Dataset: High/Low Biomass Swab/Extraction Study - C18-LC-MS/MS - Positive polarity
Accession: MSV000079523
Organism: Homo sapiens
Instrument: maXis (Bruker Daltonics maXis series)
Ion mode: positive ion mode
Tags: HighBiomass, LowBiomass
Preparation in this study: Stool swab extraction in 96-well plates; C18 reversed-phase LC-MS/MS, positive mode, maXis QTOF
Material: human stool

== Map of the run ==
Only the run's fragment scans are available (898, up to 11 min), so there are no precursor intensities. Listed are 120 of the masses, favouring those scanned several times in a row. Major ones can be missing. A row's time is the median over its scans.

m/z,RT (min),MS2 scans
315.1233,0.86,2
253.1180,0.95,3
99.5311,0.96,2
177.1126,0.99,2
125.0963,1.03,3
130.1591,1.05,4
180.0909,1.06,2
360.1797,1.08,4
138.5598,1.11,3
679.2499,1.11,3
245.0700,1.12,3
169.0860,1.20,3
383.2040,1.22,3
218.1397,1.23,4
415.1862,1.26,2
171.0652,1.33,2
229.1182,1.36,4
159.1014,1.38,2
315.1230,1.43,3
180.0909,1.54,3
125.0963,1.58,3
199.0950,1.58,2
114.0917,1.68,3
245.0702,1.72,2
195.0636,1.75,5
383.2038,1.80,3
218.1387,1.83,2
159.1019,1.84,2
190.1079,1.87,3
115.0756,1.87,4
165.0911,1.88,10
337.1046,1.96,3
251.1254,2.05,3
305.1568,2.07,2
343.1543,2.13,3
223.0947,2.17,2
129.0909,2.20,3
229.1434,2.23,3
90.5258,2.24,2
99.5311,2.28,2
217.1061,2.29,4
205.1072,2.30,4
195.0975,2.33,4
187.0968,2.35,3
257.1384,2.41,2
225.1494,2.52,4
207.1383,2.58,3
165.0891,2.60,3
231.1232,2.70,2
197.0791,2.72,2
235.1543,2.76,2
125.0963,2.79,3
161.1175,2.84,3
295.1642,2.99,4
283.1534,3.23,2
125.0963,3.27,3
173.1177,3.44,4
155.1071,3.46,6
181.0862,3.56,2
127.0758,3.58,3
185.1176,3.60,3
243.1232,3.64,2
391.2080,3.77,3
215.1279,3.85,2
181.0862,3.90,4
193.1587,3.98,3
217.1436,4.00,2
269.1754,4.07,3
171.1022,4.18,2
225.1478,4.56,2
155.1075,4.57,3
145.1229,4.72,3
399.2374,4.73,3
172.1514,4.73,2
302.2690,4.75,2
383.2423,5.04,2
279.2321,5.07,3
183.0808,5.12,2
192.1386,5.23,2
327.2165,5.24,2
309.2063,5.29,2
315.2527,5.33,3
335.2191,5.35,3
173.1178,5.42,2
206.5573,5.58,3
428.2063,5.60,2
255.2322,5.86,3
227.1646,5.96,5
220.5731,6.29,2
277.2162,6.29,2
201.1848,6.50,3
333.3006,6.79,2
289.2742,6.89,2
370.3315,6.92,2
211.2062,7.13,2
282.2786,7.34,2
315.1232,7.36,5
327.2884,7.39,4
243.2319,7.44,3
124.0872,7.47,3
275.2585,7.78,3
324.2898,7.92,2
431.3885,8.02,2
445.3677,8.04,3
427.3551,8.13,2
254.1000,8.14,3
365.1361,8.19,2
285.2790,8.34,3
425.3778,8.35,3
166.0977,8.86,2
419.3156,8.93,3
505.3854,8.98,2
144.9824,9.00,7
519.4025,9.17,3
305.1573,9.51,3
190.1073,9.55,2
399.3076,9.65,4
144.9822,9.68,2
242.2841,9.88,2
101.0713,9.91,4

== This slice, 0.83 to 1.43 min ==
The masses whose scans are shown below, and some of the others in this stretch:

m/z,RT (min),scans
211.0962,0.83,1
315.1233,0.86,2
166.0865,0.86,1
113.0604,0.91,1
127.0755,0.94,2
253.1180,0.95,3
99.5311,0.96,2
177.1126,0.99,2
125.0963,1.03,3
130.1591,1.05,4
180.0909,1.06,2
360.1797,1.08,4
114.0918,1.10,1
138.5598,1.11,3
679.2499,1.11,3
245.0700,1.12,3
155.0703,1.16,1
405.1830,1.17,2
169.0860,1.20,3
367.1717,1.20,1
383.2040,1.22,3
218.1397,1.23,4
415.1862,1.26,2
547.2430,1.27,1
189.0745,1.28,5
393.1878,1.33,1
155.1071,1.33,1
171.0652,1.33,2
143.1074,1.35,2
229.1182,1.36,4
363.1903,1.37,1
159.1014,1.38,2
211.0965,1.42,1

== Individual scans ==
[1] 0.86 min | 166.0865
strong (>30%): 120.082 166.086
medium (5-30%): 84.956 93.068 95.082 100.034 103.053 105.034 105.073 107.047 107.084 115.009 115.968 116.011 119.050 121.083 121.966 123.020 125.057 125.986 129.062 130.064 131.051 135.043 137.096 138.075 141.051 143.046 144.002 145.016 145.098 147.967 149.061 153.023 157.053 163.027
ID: C9H12NO2+; most likely C9H11NO2 as [M+H]+. No structure assigned.
Annotated peaks: 103.053: C8H7+ (loss of CH5NO2) | 105.034: C7H5O+ (loss of C2H7NO) | 107.084: C8H11+ (loss of CHNO2) | 119.050: C8H7O+ (loss of CH5NO) | 120.082: C8H10N+ (loss of CH2O2) | 130.064: C9H8N+ (loss of 2 H2O) | 135.043: C8H7O2+ (loss of CH5N) | 149.061: C9H9O2+ (loss of NH3) | 166.086: precursor
Structure candidates, most likely first: Phenylalanine, NC(Cc1ccccc1)C(=O)O as [M+H]+ 0.06 | Cinnamic acid, O=C(O)C=Cc1ccccc1 as [M+NH4]+ 0.04 | not listed 0.90

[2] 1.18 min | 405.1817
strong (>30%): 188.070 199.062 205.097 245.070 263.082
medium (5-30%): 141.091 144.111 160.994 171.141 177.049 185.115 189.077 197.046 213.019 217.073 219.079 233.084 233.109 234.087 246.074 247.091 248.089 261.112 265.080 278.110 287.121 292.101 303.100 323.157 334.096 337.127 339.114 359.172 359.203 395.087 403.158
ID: Tentative formulas, best first: C16H29N4O6S+, score 0.12.

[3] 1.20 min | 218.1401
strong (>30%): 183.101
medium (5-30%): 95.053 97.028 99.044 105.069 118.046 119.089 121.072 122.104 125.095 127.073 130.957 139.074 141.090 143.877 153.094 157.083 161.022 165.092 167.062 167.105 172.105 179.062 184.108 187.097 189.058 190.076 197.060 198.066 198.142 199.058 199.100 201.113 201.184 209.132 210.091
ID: Best ion formula, uncertain: C10H20NO4+.

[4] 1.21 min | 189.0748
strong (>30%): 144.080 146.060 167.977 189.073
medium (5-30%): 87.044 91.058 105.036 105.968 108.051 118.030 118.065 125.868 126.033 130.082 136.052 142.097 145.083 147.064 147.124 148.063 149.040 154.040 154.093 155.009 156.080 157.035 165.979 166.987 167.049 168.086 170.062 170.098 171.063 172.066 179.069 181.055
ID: Best ion formula, uncertain: C11H10NO2+. What was isolated is the M+1 isotope of that ion.

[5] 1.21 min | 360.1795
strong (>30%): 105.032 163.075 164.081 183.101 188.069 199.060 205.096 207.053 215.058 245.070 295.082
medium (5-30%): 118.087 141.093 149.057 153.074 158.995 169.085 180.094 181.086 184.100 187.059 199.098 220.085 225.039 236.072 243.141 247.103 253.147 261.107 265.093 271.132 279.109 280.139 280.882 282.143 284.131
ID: Best ion formula, uncertain: C20H26NO5+. This scan alone may not settle the call.
Annotated peaks: 105.032: C7H5O+ | 118.087: C5H12NO2+ | 163.075: C10H11O2+ | 169.085: C9H13O3+ | 181.086: C10H13O3+ | 183.101: C10H15O3+ | 187.059: C8H11O5+ | 188.069: C11H10NO2+ | 199.060: C9H11O5+ | 199.098: C10H15O4+ | 271.132: C17H19O3+ (loss of C3H7NO2)
Structure candidates for C20H22O5 [M+NH4]+, most likely first: Di(propylene glycol) dibenzoate, CC(COCC(C)OC(=O)c1ccccc1)OC(=O)c1ccccc1 0.10 | 2-(2-benzoyloxypropoxy)propyl benzoate, CC(COC(=O)c1ccccc1)OCC(C)OC(=O)c1ccccc1 0.03 | not listed 0.87

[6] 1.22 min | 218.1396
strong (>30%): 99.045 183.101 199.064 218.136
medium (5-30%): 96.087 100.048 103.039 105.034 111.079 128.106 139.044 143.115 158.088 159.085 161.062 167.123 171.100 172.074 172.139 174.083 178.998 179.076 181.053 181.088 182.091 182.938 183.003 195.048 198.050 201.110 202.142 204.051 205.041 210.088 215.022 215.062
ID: Best ion formula, uncertain: C10H20NO4+. Some main peaks are unassigned, so the spectrum may be mixed.

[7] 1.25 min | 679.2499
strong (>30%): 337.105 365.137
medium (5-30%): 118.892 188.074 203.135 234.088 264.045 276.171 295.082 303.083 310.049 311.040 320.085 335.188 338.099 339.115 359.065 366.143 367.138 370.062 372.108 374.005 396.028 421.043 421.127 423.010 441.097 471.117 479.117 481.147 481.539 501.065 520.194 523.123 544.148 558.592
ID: No confident match or formula.

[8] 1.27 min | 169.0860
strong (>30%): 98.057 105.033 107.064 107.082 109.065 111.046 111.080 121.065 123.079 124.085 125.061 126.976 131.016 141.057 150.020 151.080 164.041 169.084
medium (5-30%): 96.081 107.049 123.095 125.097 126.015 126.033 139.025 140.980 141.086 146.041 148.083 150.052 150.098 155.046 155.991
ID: Best ion formula, uncertain: C9H13O3+. Some main peaks are unassigned, so the spectrum may be mixed.

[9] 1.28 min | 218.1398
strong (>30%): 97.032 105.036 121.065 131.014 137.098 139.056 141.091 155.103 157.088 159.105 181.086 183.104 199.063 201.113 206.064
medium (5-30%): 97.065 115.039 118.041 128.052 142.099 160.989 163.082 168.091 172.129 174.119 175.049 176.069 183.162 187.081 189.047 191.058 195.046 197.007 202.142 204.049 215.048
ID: Best ion formula, uncertain: C10H20NO4+. Some main peaks are unassigned, so the spectrum may be mixed.

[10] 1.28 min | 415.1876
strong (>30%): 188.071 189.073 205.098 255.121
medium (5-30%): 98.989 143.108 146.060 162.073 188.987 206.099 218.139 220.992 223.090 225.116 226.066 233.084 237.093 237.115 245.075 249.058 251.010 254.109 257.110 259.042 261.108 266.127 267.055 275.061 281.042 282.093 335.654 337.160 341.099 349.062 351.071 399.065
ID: Best ion formula, uncertain: C22H27N2O6+. This scan alone may not settle the call.
Annotated peaks: 143.108: C8H15O2+ | 146.060: C9H8NO+ | 188.071: C11H10NO2+ | 205.098: C11H13N2O2+ | 218.139: C10H20NO4+ | 237.093: C16H13O2+ | 255.121: C13H19O5+ | 261.108: C10H17N2O6+ | 282.093: C20H12NO+ | 341.099: C19H17O6+ (loss of C3H10N2)

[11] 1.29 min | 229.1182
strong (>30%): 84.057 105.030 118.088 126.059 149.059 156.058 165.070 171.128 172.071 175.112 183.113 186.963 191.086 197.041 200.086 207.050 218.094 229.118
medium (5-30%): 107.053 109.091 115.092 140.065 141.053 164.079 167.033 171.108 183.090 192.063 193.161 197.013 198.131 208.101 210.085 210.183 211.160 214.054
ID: Best ion formula, uncertain: C10H17N2O4+. This scan alone may not settle the call. Some main peaks are unassigned, so the spectrum may be mixed.

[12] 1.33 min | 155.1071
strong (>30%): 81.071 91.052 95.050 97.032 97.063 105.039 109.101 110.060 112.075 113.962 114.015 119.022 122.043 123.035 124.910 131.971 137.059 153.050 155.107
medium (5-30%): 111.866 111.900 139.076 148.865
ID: Best ion formula, uncertain: C9H15O2+. Some main peaks are unassigned, so the spectrum may be mixed.

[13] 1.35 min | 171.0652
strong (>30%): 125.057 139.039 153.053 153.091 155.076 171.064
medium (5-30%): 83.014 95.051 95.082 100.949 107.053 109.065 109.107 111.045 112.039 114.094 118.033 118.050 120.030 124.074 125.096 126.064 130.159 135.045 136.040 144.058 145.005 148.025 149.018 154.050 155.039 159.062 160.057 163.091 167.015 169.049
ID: The ion is C8H11O4+. Some main peaks are unassigned, so the spectrum may be mixed.

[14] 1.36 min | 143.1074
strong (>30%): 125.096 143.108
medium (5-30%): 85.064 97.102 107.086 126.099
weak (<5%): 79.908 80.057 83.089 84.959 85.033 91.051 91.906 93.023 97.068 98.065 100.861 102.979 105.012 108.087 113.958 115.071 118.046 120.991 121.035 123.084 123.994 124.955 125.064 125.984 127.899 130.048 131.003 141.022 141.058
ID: C8H15O2+; most likely C8H14O2 as [M+H]+. No structure assigned. This scan alone may not settle the call.
Annotated peaks: 85.064: C5H9O+ (loss of C3H6O) | 97.102: C7H13+ (loss of CH2O2) | 107.086: C8H11+ (loss of 2 H2O) | 125.096: C8H13O+ (loss of H2O) | 143.108: precursor
Structure candidates for C8H14O2 [M+H]+, most likely first: gamma-Octanolactone, CCCCC1CCC(=O)O1 0.09 | 3,6-Octanedione, CCC(=O)CCC(=O)CC 0.04 | 6-methylheptane-2,5-dione, CC(=O)CCC(=O)C(C)C 0.03 | 3-methylheptane-2,6-dione, CC(=O)CCC(C)C(C)=O 0.03 | 2,5-Octanedione, CCCC(=O)CCC(C)=O 0.03 | not listed 0.78

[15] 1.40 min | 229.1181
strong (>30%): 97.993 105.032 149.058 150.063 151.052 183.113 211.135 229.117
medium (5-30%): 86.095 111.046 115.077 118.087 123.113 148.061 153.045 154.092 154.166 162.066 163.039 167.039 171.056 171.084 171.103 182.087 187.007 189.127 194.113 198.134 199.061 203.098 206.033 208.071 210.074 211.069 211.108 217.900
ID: Best ion formula, uncertain: C10H17N2O4+. This scan alone may not settle the call. Some main peaks are unassigned, so the spectrum may be mixed.

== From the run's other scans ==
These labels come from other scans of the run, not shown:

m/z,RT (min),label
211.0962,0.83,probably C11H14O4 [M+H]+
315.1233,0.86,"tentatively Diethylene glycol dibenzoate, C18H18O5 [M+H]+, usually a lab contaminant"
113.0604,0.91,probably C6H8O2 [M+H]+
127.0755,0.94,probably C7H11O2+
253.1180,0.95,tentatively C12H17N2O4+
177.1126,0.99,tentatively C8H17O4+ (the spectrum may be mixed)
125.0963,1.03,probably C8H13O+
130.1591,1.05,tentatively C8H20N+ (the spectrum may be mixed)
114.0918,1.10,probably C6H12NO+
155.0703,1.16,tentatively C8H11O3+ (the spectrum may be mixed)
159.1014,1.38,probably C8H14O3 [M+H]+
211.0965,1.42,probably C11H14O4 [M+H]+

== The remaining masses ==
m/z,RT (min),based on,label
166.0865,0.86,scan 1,probably C9H11NO2 [M+H]+
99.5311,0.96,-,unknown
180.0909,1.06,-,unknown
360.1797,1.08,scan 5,tentatively C20H26NO5+
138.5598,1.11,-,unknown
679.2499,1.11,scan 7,unknown
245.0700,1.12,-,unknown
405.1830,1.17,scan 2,unknown
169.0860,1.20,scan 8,tentatively C9H13O3+ (the spectrum may be mixed)
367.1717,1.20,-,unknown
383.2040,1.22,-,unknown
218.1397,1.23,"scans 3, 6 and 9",tentatively C10H20NO4+
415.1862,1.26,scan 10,tentatively C22H27N2O6+
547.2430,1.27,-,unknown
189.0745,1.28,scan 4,perhaps an isotope peak of C11H10NO2+
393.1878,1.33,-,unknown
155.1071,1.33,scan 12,tentatively C9H15O2+ (the spectrum may be mixed)
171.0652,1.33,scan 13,probably C8H11O4+ (the spectrum may be mixed)
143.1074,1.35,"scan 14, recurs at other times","probably C8H14O2 [M+H]+ (perhaps background, or a peak's tail)"
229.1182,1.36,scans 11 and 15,tentatively C10H17N2O4+ (the spectrum may be mixed)
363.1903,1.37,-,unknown